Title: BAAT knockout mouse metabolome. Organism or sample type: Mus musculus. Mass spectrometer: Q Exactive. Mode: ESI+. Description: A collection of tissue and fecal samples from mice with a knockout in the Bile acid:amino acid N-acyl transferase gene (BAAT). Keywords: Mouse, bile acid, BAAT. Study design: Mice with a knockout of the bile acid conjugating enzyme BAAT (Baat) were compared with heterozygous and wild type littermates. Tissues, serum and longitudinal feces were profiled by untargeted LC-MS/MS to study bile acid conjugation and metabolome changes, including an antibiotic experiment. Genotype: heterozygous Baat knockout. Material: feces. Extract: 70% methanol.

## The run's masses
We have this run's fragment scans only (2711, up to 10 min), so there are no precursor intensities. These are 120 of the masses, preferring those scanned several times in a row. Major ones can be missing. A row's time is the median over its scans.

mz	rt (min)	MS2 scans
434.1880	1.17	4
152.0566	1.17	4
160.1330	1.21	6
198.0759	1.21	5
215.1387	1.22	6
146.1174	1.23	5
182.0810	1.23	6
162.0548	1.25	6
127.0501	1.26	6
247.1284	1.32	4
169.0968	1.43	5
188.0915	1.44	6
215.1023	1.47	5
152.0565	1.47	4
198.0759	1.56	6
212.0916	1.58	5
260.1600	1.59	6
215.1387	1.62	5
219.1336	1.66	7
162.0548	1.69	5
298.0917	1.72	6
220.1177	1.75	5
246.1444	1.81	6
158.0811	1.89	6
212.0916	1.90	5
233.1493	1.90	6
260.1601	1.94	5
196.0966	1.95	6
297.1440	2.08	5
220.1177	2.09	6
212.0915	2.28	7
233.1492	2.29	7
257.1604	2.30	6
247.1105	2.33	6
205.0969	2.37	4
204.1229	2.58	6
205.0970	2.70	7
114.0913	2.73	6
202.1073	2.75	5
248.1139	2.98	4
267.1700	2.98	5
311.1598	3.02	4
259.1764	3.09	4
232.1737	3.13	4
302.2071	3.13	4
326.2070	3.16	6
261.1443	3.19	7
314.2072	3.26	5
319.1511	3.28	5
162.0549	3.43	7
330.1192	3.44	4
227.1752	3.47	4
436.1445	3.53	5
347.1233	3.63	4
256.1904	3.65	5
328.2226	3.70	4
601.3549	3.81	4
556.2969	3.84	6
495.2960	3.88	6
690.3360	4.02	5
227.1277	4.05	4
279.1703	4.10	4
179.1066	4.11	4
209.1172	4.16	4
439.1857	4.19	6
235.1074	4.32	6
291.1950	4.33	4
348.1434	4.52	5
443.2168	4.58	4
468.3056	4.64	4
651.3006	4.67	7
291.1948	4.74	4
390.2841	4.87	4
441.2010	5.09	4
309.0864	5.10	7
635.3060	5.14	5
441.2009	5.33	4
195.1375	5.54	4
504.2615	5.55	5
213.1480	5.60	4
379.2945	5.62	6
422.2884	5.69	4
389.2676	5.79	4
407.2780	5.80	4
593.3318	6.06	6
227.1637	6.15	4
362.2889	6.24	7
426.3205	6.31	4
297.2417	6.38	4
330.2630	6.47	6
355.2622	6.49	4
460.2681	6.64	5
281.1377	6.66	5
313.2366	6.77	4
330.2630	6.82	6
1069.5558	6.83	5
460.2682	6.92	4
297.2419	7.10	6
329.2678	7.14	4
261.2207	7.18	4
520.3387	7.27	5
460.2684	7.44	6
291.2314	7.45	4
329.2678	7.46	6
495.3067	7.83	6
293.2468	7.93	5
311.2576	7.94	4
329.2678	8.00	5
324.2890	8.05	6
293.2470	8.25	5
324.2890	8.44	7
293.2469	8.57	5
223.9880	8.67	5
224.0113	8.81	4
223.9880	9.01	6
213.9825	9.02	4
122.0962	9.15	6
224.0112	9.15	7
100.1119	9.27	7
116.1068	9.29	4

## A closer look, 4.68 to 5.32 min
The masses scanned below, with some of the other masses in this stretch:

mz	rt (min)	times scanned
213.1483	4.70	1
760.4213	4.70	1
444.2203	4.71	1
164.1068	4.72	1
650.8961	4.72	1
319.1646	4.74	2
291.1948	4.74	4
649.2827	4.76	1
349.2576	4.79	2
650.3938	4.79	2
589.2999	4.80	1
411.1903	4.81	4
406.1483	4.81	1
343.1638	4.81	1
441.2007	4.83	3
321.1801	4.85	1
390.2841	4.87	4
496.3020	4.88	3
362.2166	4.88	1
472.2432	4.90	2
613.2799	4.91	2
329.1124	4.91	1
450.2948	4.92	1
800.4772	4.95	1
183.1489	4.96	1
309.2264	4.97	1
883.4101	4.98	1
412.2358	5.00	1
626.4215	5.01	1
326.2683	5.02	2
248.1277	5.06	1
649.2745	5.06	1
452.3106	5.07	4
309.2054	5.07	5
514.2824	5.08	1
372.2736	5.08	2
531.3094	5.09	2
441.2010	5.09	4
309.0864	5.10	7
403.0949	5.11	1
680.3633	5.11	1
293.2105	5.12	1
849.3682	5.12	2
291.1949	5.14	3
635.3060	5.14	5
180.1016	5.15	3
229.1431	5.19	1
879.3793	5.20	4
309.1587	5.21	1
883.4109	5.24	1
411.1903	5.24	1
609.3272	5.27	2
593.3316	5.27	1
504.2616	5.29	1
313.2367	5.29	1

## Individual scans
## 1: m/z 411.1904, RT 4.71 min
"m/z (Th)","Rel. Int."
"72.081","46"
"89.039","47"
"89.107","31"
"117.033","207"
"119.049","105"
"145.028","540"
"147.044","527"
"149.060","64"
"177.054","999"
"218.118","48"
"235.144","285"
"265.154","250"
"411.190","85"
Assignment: Likely COc1cc(C=CC(=O)NCCCCNC(=O)C=Cc2ccc(O)cc2)ccc1O (C23H26N2O5, [M+H]+).
Chance of each structure for C23H26N2O5 [M+H]+: 73% COc1cc(C=CC(=O)NCCCCNC(=O)C=Cc2ccc(O)cc2)ccc1O | 4% Coumaroyl feruloylputrescine, COc1cc(C=CC(=O)N(CCCCN)C(=O)C=Cc2ccc(O)cc2)ccc1O | 23% not listed
Peak assignments: 72.081: C4H10N+ | 89.039: C7H5+ | 117.033: C8H5O+ | 119.049: C8H7O+ | 145.028: C9H5O2+ | 147.044: C9H7O2+ coumaroyl acylium | 149.060: C9H9O2+ | 177.054: C10H9O3+ feruloyl acylium | 218.118: C13H16NO2+ | 235.144: C13H19N2O2+ | 265.154: C14H21N2O3+ | 411.190: C23H27N2O5+ (precursor)

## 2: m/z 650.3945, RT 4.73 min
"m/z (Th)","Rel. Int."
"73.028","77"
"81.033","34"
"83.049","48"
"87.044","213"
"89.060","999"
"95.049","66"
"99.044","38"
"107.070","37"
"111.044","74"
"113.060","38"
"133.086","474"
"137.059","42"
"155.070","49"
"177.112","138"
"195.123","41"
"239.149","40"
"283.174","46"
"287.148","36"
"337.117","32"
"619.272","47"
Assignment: C28H60NO15+; most likely C28H56O15 as [M+NH4]+. No structure assigned.
Chance of each structure: 24% COC(=O)CCOCCOCCOCCOCCOCCOCCOCCOCCOCCOCCOCCOCCO as [M+NH4]+ | 9% CC(=O)OCCOCCOCCOCCOCCOCCOCCOCCOCCOCCOCCOCCOCCO as [M+NH4]+ | 7% NOCCOCCOCCOCCOCCOCCOCCOCCOCCOCCOCCOCCOCCOCCO as [M+H]+ | 3% O=CCOCCOCCOCCOCCOCCOCCOCCOCCOCCOCCOCCOCCOCCO as [M+NH4]+ (in silico) | 57% not listed
Peak assignments: 73.028: C3H5O2+ | 83.049: C5H7O+ | 87.044: C4H7O2+ | 89.060: C4H9O2+ | 95.049: C6H7O+ | 111.044: C6H7O2+ | 133.086: C6H13O3+ | 137.059: C8H9O2+ | 155.070: C8H11O3+ | 177.112: C8H17O4+ | 195.123: C8H19O5+ | 283.174: C12H27O7+

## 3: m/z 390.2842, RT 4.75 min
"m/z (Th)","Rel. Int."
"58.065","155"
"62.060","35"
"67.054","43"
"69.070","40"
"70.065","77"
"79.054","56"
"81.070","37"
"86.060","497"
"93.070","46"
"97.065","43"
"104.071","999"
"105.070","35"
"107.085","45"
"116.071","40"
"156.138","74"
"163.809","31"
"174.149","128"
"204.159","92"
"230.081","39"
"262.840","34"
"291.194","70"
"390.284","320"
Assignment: Tentative composition C20H40NO6+. This scan alone may not settle the call.
Peak assignments: 58.065: C3H8N+ | 67.054: C5H7+ | 70.065: C4H8N+ | 79.054: C6H7+ | 86.060: C4H8NO+ | 93.070: C7H9+ | 97.065: C6H9O+ | 104.071: C4H10NO2+ | 107.085: C8H11+ | 116.071: C5H10NO2+ | 156.138: C9H18NO+ | 174.149: C9H20NO2+ | 204.159: C10H22NO3+ | 291.194: C18H27O3+ | 390.284: C20H40NO6+ (precursor)

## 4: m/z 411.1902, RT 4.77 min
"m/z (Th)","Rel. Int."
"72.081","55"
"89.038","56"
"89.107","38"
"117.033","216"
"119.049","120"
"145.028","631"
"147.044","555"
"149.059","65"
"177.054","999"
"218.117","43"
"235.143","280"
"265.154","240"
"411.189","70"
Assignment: Likely COc1cc(C=CC(=O)NCCCCNC(=O)C=Cc2ccc(O)cc2)ccc1O (C23H26N2O5, [M+H]+).
Chance of each structure for C23H26N2O5 [M+H]+: 73% COc1cc(C=CC(=O)NCCCCNC(=O)C=Cc2ccc(O)cc2)ccc1O | 4% Coumaroyl feruloylputrescine, COc1cc(C=CC(=O)N(CCCCN)C(=O)C=Cc2ccc(O)cc2)ccc1O | 23% not listed
Peak assignments: 72.081: C4H10N+ | 89.038: C7H5+ | 117.033: C8H5O+ | 119.049: C8H7O+ | 145.028: C9H5O2+ | 147.044: C9H7O2+ coumaroyl acylium | 149.059: C9H9O2+ | 177.054: C10H9O3+ feruloyl acylium | 218.117: C13H16NO2+ | 235.143: C13H19N2O2+ | 265.154: C14H21N2O3+ | 411.189: C23H27N2O5+ (precursor)

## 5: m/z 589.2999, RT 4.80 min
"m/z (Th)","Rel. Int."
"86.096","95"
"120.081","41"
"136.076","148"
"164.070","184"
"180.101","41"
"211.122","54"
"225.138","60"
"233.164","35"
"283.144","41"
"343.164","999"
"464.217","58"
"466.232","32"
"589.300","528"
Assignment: Tentatively C=CC1=C(C)C(CC2=NC(=Cc3[nH]c(CC4NC(=O)C(C)=C4CC)c(C)c3CCC(=O)O)C(CCC(=O)O)=C2C)NC1=O (C33H40N4O6, [M+H]+).
Chance of each structure for C33H40N4O6 [M+H]+: 63% C=CC1=C(C)C(CC2=NC(=Cc3[nH]c(CC4NC(=O)C(C)=C4CC)c(C)c3CCC(=O)O)C(CCC(=O)O)=C2C)NC1=O | 37% not listed
Peak assignments: 86.096: C5H12N+ | 120.081: C8H10N+ | 136.076: C8H10NO+ | 164.070: C9H10NO2+ | 180.101: C10H14NO2+ | 211.122: C14H15N2+ | 225.138: C15H17N2+ | 283.144: C17H19N2O2+ | 343.164: C19H23N2O4+ | 464.217: C26H30N3O5+ | 589.300: C33H41N4O6+ (precursor)

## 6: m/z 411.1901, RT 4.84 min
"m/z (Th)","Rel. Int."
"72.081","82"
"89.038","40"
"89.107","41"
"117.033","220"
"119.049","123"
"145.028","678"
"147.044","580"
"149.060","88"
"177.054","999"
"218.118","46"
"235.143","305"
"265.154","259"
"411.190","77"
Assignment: Likely COc1cc(C=CC(=O)NCCCCNC(=O)C=Cc2ccc(O)cc2)ccc1O (C23H26N2O5, [M+H]+). Likely class: Cinnamic acids and derivatives.
Chance of each structure for C23H26N2O5 [M+H]+: 73% COc1cc(C=CC(=O)NCCCCNC(=O)C=Cc2ccc(O)cc2)ccc1O | 4% Coumaroyl feruloylputrescine, COc1cc(C=CC(=O)N(CCCCN)C(=O)C=Cc2ccc(O)cc2)ccc1O | 23% not listed
Peak assignments: 72.081: C4H10N+ | 89.107: C4H13N2+ | 117.033: C8H5O+ | 119.049: C8H7O+ | 145.028: C9H5O2+ | 147.044: C9H7O2+ coumaroyl acylium | 149.060: C9H9O2+ | 177.054: C10H9O3+ feruloyl acylium | 218.118: C13H16NO2+ | 235.143: C13H19N2O2+ | 265.154: C14H21N2O3+ | 411.190: C23H27N2O5+ (precursor)

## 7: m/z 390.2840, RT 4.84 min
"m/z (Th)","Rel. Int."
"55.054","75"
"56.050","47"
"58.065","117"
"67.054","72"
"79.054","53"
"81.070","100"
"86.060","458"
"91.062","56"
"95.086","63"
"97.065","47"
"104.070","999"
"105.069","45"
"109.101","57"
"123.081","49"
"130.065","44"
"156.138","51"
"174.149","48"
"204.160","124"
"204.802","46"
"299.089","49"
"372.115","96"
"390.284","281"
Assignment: Tentative composition C20H40NO6+. This scan alone may not settle the call.
Peak assignments: 55.054: C4H7+ | 56.050: C3H6N+ | 58.065: C3H8N+ | 67.054: C5H7+ | 79.054: C6H7+ | 81.070: C6H9+ | 86.060: C4H8NO+ | 95.086: C7H11+ | 97.065: C6H9O+ | 104.070: C4H10NO2+ | 105.069: C8H9+ | 109.101: C8H13+ | 123.081: C8H11O+ | 130.065: C9H8N+ | 156.138: C9H18NO+ | 174.149: C9H20NO2+ | 204.160: C10H22NO3+ | 390.284: C20H40NO6+ (precursor)

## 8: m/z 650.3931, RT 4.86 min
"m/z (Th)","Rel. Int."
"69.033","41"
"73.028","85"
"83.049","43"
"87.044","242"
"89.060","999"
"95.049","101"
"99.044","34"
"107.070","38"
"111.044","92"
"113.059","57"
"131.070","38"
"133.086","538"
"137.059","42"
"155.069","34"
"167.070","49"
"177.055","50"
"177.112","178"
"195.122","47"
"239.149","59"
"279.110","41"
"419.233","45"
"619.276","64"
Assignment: C28H60NO15+; most likely C28H56O15 as [M+NH4]+. No structure assigned.
Chance of each structure: 24% COC(=O)CCOCCOCCOCCOCCOCCOCCOCCOCCOCCOCCOCCOCCO as [M+NH4]+ | 9% CC(=O)OCCOCCOCCOCCOCCOCCOCCOCCOCCOCCOCCOCCOCCO as [M+NH4]+ | 7% NOCCOCCOCCOCCOCCOCCOCCOCCOCCOCCOCCOCCOCCOCCO as [M+H]+ | 3% O=CCOCCOCCOCCOCCOCCOCCOCCOCCOCCOCCOCCOCCOCCO as [M+NH4]+ (in silico) | 57% not listed
Peak assignments: 69.033: C4H5O+ | 73.028: C3H5O2+ | 83.049: C5H7O+ | 87.044: C4H7O2+ | 89.060: C4H9O2+ | 95.049: C6H7O+ | 111.044: C6H7O2+ | 113.059: C6H9O2+ | 133.086: C6H13O3+ | 137.059: C8H9O2+ | 167.070: C9H11O3+ | 177.055: C10H9O3+ | 177.112: C8H17O4+ | 195.122: C8H19O5+ | 239.149: C10H23O6+

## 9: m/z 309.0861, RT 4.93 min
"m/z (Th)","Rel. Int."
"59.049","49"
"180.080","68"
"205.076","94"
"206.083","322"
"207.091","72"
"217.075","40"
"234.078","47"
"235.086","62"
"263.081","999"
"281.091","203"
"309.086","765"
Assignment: Tentatively Flazin, O=C(O)c1cc2c([nH]c3ccccc32)c(-c2ccc(CO)o2)n1 (C17H12N2O4, [M+H]+).
Chance of each structure for C17H12N2O4 [M+H]+: 70% Flazin, O=C(O)c1cc2c([nH]c3ccccc32)c(-c2ccc(CO)o2)n1 | 30% not listed
Peak assignments: 180.080: C13H10N+ | 205.076: C14H9N2+ | 206.083: C14H10N2+• | 207.091: C14H11N2+ | 217.075: C15H9N2+ (C2H4O4 lost) | 235.086: C15H11N2O+ (C2H2O3 lost) | 263.081: C16H11N2O2+ (CH2O2 lost) | 281.091: C16H13N2O3+ (CO lost) | 309.086: C17H13N2O4+ (precursor)

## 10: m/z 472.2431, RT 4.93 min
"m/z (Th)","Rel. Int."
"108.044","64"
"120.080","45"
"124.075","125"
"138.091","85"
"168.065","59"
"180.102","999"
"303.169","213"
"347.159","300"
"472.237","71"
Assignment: Tentative composition C25H34N3O6+. This ion alone may not settle the call.
Peak assignments: 108.044: C6H6NO+ | 120.080: C8H10N+ | 124.075: C7H10NO+ | 138.091: C8H12NO+ | 168.065: C8H10NO3+ | 180.102: C10H14NO2+ | 303.169: C17H23N2O3+ | 347.159: C18H23N2O5+

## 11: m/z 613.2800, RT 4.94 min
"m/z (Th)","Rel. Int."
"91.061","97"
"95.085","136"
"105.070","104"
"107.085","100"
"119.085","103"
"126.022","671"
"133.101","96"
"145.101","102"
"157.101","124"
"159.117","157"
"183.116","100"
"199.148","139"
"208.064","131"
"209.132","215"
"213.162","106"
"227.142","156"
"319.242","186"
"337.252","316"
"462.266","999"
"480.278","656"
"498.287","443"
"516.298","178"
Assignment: Composition C26H49N2O10S2+; not identified further.
Peak assignments: 95.085: C7H11+ | 105.070: C8H9+ | 107.085: C8H11+ | 119.085: C9H11+ | 126.022: C2H8NO3S+ | 133.101: C10H13+ | 145.101: C11H13+ | 157.101: C12H13+ | 159.117: C12H15+ | 183.116: C14H15+ | 199.148: C15H19+ | 208.064: C7H14NO4S+ | 227.142: C16H19O+ | 516.298: C26H46NO7S+ (H3NO3S lost)

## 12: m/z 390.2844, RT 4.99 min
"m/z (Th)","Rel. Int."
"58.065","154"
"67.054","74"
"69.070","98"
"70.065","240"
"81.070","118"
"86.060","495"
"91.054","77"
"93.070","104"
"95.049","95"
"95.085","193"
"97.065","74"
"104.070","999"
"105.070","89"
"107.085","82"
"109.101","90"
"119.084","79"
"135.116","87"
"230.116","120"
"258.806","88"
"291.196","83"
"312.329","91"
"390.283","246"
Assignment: Tentative composition C20H40NO6+. This scan alone may not settle the call.
Peak assignments: 58.065: C3H8N+ | 67.054: C5H7+ | 69.070: C5H9+ | 70.065: C4H8N+ | 81.070: C6H9+ | 86.060: C4H8NO+ | 91.054: C7H7+ | 93.070: C7H9+ | 95.049: C6H7O+ | 95.085: C7H11+ | 97.065: C6H9O+ | 104.070: C4H10NO2+ | 105.070: C8H9+ | 107.085: C8H11+ | 109.101: C8H13+ | 135.116: C10H15+ | 291.196: C18H27O3+ | 390.283: C20H40NO6+ (precursor)

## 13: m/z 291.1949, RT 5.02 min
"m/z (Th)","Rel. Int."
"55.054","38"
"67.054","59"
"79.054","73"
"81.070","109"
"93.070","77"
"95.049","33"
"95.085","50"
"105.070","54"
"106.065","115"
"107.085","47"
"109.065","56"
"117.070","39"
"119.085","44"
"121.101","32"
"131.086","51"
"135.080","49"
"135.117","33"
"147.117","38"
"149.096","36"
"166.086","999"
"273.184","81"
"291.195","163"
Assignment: Composition C18H27O3+; not identified further. Much of the strong signal is not assigned to this ion.

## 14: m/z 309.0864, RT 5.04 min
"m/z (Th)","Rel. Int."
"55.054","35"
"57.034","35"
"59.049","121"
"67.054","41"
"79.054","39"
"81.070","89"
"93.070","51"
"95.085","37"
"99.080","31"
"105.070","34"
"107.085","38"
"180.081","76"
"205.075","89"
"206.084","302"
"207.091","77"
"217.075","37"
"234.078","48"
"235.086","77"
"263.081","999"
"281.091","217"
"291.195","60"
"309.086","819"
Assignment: Likely Flazin, O=C(O)c1cc2c([nH]c3ccccc32)c(-c2ccc(CO)o2)n1 (C17H12N2O4, [M+H]+).
Chance of each structure for C17H12N2O4 [M+H]+: 72% Flazin, O=C(O)c1cc2c([nH]c3ccccc32)c(-c2ccc(CO)o2)n1 | 28% not listed
Peak assignments: 67.054: C5H7+ | 180.081: C13H10N+ | 205.075: C14H9N2+ | 206.084: C14H10N2+• | 207.091: C14H11N2+ | 235.086: C15H11N2O+ (C2H2O3 lost) | 263.081: C16H11N2O2+ (CH2O2 lost) | 281.091: C16H13N2O3+ (CO lost) | 309.086: C17H13N2O4+ (precursor)

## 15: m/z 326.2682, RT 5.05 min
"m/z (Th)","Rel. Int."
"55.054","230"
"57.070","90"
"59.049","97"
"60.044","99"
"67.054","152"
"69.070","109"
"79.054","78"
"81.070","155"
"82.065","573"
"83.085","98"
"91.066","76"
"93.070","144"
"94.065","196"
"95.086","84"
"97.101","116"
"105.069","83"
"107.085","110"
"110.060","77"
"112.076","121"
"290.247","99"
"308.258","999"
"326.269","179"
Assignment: A weak lead: SPB 19:3;O3, C19H35NO3, [M+H]+.
Peak assignments: 55.054: C4H7+ | 57.070: C4H9+ | 59.049: C3H7O+ | 60.044: C2H6NO+ | 67.054: C5H7+ | 69.070: C5H9+ | 79.054: C6H7+ | 81.070: C6H9+ | 82.065: C5H8N+ | 83.085: C6H11+ | 93.070: C7H9+ | 94.065: C6H8N+ | 95.086: C7H11+ | 97.101: C7H13+ | 105.069: C8H9+ | 107.085: C8H11+ | 110.060: C6H8NO+ | 112.076: C6H10NO+ | 290.247: C19H32NO+ (2 H2O lost) | 308.258: C19H34NO2+ (H2O lost) | 326.269: C19H36NO3+ (precursor)

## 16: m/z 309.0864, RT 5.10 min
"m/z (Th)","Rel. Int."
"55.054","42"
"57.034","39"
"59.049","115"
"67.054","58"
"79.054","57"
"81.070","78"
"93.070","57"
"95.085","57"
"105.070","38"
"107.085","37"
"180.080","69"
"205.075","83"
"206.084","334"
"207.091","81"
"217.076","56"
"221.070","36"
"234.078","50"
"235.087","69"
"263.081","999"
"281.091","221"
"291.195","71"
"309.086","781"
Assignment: Likely Flazin, O=C(O)c1cc2c([nH]c3ccccc32)c(-c2ccc(CO)o2)n1 (C17H12N2O4, [M+H]+). Likely class: Harmala alkaloids.
Chance of each structure for C17H12N2O4 [M+H]+: 72% Flazin, O=C(O)c1cc2c([nH]c3ccccc32)c(-c2ccc(CO)o2)n1 | 28% not listed
Peak assignments: 67.054: C5H7+ | 79.054: C6H7+ | 180.080: C13H10N+ | 205.075: C14H9N2+ | 206.084: C14H10N2+• | 207.091: C14H11N2+ | 217.076: C15H9N2+ (C2H4O4 lost) | 235.087: C15H11N2O+ (C2H2O3 lost) | 263.081: C16H11N2O2+ (CH2O2 lost) | 281.091: C16H13N2O3+ (CO lost) | 309.086: C17H13N2O4+ (precursor)

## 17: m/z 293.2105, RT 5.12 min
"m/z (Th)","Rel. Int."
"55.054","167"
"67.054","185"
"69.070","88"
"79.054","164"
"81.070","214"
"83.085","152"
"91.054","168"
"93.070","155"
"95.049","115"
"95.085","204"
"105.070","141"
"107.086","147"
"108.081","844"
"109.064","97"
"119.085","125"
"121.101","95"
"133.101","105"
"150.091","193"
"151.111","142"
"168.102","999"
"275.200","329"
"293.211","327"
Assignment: Composition C18H29O3+; not identified further.
Peak assignments: 55.054: C4H7+ | 67.054: C5H7+ | 69.070: C5H9+ | 79.054: C6H7+ | 81.070: C6H9+ | 83.085: C6H11+ | 91.054: C7H7+ | 93.070: C7H9+ | 95.049: C6H7O+ | 95.085: C7H11+ | 105.070: C8H9+ | 107.086: C8H11+ | 109.064: C7H9O+ | 119.085: C9H11+ | 121.101: C9H13+ | 133.101: C10H13+ | 151.111: C10H15O+ | 275.200: C18H27O2+ (H2O lost) | 293.211: C18H29O3+ (precursor)

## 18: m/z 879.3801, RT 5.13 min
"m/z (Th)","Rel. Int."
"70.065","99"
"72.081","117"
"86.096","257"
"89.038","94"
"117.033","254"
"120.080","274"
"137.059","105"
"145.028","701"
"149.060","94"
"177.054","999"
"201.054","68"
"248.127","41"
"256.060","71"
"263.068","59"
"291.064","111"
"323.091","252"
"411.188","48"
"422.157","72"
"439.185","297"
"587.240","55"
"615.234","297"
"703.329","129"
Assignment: C48H55N4O12+; most likely C48H54N4O12 as [M+H]+. No structure assigned.
Peak assignments: 70.065: C4H8N+ | 72.081: C4H10N+ | 86.096: C5H12N+ | 89.038: C7H5+ | 117.033: C8H5O+ | 120.080: C8H10N+ | 137.059: C8H9O2+ | 145.028: C9H5O2+ | 149.060: C9H9O2+ | 177.054: C10H9O3+ | 201.054: C12H9O3+ | 256.060: C14H10NO4+ | 291.064: C18H11O4+ | 323.091: C19H15O5+ | 439.185: C24H27N2O6+ | 615.234: C34H35N2O9+

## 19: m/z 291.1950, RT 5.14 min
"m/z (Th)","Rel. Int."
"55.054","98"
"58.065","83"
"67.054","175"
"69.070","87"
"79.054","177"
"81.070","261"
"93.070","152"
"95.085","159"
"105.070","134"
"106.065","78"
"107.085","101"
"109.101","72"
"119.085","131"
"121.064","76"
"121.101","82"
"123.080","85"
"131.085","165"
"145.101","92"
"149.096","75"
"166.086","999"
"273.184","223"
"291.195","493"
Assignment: Composition C18H27O3+; not identified further.
Peak assignments: 55.054: C4H7+ | 67.054: C5H7+ | 69.070: C5H9+ | 79.054: C6H7+ | 81.070: C6H9+ | 93.070: C7H9+ | 95.085: C7H11+ | 105.070: C8H9+ | 107.085: C8H11+ | 109.101: C8H13+ | 119.085: C9H11+ | 121.064: C8H9O+ | 121.101: C9H13+ | 123.080: C8H11O+ | 131.085: C10H11+ | 145.101: C11H13+ | 149.096: C10H13O+ | 273.184: C18H25O2+ (H2O lost) | 291.195: C18H27O3+ (precursor)

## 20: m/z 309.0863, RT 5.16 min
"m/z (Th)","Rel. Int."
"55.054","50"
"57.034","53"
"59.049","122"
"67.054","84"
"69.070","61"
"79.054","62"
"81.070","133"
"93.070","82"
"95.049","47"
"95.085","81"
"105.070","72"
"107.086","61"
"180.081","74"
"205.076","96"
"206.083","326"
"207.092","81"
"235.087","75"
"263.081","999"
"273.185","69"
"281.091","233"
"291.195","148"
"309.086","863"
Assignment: Likely Flazin, O=C(O)c1cc2c([nH]c3ccccc32)c(-c2ccc(CO)o2)n1 (C17H12N2O4, [M+H]+). Likely class: Harmala alkaloids.
Chance of each structure for C17H12N2O4 [M+H]+: 72% Flazin, O=C(O)c1cc2c([nH]c3ccccc32)c(-c2ccc(CO)o2)n1 | 28% not listed
Peak assignments: 57.034: C3H5O+ | 67.054: C5H7+ | 79.054: C6H7+ | 95.049: C6H7O+ | 180.081: C13H10N+ | 205.076: C14H9N2+ | 206.083: C14H10N2+• | 207.092: C14H11N2+ | 235.087: C15H11N2O+ (C2H2O3 lost) | 263.081: C16H11N2O2+ (CH2O2 lost) | 281.091: C16H13N2O3+ (CO lost) | 309.086: C17H13N2O4+ (precursor)

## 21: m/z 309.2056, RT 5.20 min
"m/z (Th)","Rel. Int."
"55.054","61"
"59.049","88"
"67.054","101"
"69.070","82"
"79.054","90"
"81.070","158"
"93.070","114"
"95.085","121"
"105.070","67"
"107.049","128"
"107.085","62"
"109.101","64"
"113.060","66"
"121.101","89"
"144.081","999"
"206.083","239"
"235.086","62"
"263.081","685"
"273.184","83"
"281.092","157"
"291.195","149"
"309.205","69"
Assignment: Composition C18H29O4+; not identified further. This scan alone may not settle the call. Much of the strong signal is not assigned to this ion.

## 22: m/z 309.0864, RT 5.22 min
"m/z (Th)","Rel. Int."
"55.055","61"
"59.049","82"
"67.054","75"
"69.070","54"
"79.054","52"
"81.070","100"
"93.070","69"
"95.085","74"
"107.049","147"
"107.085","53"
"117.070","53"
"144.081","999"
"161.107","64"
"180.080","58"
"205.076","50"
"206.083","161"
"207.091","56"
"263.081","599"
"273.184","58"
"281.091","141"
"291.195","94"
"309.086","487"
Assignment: C17H13N2O4+; most likely C17H12N2O4 as [M+H]+. No structure assigned.

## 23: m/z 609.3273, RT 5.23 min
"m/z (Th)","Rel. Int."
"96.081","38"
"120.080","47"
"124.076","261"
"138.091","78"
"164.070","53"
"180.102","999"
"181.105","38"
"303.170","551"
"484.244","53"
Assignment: C33H45N4O7+; most likely C33H44N4O7 as [M+H]+. No structure assigned.
Peak assignments: 120.080: C8H10N+ | 124.076: C7H10NO+ | 138.091: C8H12NO+ | 164.070: C9H10NO2+ | 180.102: C10H14NO2+ | 303.170: C17H23N2O3+ | 484.244: C26H34N3O6+

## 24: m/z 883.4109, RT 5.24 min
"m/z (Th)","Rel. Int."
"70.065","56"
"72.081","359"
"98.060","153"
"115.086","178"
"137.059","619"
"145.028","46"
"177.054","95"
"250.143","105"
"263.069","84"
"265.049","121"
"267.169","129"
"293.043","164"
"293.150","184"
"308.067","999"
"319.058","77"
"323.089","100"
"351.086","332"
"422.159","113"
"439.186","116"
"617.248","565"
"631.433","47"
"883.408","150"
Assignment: Tentative composition C48H59N4O12+.
Peak assignments: 70.065: C4H8N+ | 72.081: C4H10N+ | 98.060: C5H8NO+ | 115.086: C5H11N2O+ | 137.059: C8H9O2+ | 145.028: C9H5O2+ | 177.054: C10H9O3+ | 250.143: C14H20NO3+ | 263.069: C17H11O3+ | 265.049: C16H9O4+ | 267.169: C14H23N2O3+ | 293.043: C17H9O5+ | 293.150: C15H21N2O4+ | 308.067: C16H10N3O4+ | 351.086: C20H15O6+ | 422.159: C24H24NO6+ | 439.186: C24H27N2O6+ | 617.248: C34H37N2O9+ | 883.408: C48H59N4O12+ (precursor)

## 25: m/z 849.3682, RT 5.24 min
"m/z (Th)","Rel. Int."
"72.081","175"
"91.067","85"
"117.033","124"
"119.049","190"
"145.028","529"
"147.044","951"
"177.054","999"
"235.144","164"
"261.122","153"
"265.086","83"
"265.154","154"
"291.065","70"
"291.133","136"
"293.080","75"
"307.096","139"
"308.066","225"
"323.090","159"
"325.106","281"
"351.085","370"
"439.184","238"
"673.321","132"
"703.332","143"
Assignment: C47H53N4O11+; most likely C47H52N4O11 as [M+H]+. No structure assigned.
Peak assignments: 72.081: C4H10N+ | 117.033: C8H5O+ | 119.049: C8H7O+ | 145.028: C9H5O2+ | 147.044: C9H7O2+ | 177.054: C10H9O3+ | 235.144: C13H19N2O2+ | 261.122: C14H17N2O3+ | 265.086: C17H13O3+ | 265.154: C14H21N2O3+ | 291.133: C15H19N2O4+ | 293.080: C18H13O4+ | 307.096: C19H15O4+ | 308.066: C16H10N3O4+ | 323.090: C19H15O5+ | 325.106: C19H17O5+ | 351.085: C20H15O6+ | 439.184: C24H27N2O6+ | 673.321: C37H45N4O8+ | 703.332: C38H47N4O9+

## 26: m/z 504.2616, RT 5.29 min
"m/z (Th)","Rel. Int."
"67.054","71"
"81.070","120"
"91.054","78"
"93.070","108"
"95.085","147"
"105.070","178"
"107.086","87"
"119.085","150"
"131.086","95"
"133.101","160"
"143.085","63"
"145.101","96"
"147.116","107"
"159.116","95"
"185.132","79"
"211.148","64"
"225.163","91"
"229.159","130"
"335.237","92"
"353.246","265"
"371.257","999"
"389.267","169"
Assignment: Composition C24H42NO8S+; not identified further.

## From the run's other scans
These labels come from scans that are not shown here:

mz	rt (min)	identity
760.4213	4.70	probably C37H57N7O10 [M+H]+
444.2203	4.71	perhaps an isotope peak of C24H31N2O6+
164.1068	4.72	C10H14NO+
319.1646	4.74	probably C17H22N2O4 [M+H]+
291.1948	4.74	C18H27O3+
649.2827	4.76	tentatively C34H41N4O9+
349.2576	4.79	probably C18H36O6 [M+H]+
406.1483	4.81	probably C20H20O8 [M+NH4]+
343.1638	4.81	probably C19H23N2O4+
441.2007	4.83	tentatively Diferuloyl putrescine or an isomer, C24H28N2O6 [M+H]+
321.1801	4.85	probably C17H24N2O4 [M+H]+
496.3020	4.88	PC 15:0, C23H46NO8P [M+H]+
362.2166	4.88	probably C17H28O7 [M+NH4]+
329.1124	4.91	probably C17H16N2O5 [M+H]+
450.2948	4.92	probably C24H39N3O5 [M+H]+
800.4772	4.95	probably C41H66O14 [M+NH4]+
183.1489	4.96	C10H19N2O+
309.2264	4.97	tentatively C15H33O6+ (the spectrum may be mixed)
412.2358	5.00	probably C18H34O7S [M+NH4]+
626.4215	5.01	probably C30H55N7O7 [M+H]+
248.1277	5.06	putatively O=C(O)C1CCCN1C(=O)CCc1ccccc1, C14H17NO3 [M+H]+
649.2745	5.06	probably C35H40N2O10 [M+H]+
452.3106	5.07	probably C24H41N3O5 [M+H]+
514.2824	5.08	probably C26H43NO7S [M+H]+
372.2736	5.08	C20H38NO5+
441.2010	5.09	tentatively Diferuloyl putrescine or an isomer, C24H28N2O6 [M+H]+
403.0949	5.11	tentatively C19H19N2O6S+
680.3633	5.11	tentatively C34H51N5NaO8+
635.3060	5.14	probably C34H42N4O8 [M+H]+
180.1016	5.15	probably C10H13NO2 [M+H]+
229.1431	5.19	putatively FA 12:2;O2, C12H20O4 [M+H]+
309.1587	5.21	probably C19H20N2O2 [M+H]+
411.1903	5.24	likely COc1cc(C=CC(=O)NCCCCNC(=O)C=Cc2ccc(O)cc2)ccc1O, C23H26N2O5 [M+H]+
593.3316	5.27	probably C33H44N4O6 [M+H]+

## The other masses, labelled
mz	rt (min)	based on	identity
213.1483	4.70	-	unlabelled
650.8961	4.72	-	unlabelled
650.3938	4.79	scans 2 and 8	probably C28H56O15 [M+NH4]+
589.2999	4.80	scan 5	tentatively C=CC1=C(C)C(CC2=NC(=Cc3[nH]c(CC4NC(=O)C(C)=C4CC)c(C)c3CCC(=O)O)C(CCC(=O)O)=C2C)NC1=O, C33H40N4O6 [M+H]+
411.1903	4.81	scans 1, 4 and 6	likely COc1cc(C=CC(=O)NCCCCNC(=O)C=Cc2ccc(O)cc2)ccc1O, C23H26N2O5 [M+H]+
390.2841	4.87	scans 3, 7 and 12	tentatively C20H40NO6+
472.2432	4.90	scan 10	tentatively C25H34N3O6+
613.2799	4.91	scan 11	C26H49N2O10S2+
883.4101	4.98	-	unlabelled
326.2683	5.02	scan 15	tentatively SPB 19:3;O3, C19H35NO3 [M+H]+
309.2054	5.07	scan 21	probably C18H29O4+ (the spectrum may be mixed)
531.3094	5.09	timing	probably [M+NH4]+ of the molecule that gives 514.2824 (C26H43NO7S)
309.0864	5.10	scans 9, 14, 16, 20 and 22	likely Flazin, C17H12N2O4 [M+H]+
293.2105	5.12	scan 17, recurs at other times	C18H29O3+ (perhaps background, or a peak's tail)
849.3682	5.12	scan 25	probably C47H52N4O11 [M+H]+
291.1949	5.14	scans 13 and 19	probably C18H27O3+ (the spectrum may be mixed)
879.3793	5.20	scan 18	probably C48H54N4O12 [M+H]+
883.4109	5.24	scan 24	tentatively C48H59N4O12+
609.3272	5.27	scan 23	probably C33H44N4O7 [M+H]+
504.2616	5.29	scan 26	probably C24H42NO8S+
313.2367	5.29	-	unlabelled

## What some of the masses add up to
- At 5.08 min, 2 masses probably come from one molecule, C26H43NO7S: 514.2824 [M+H]+ and 531.3094 [M+NH4]+.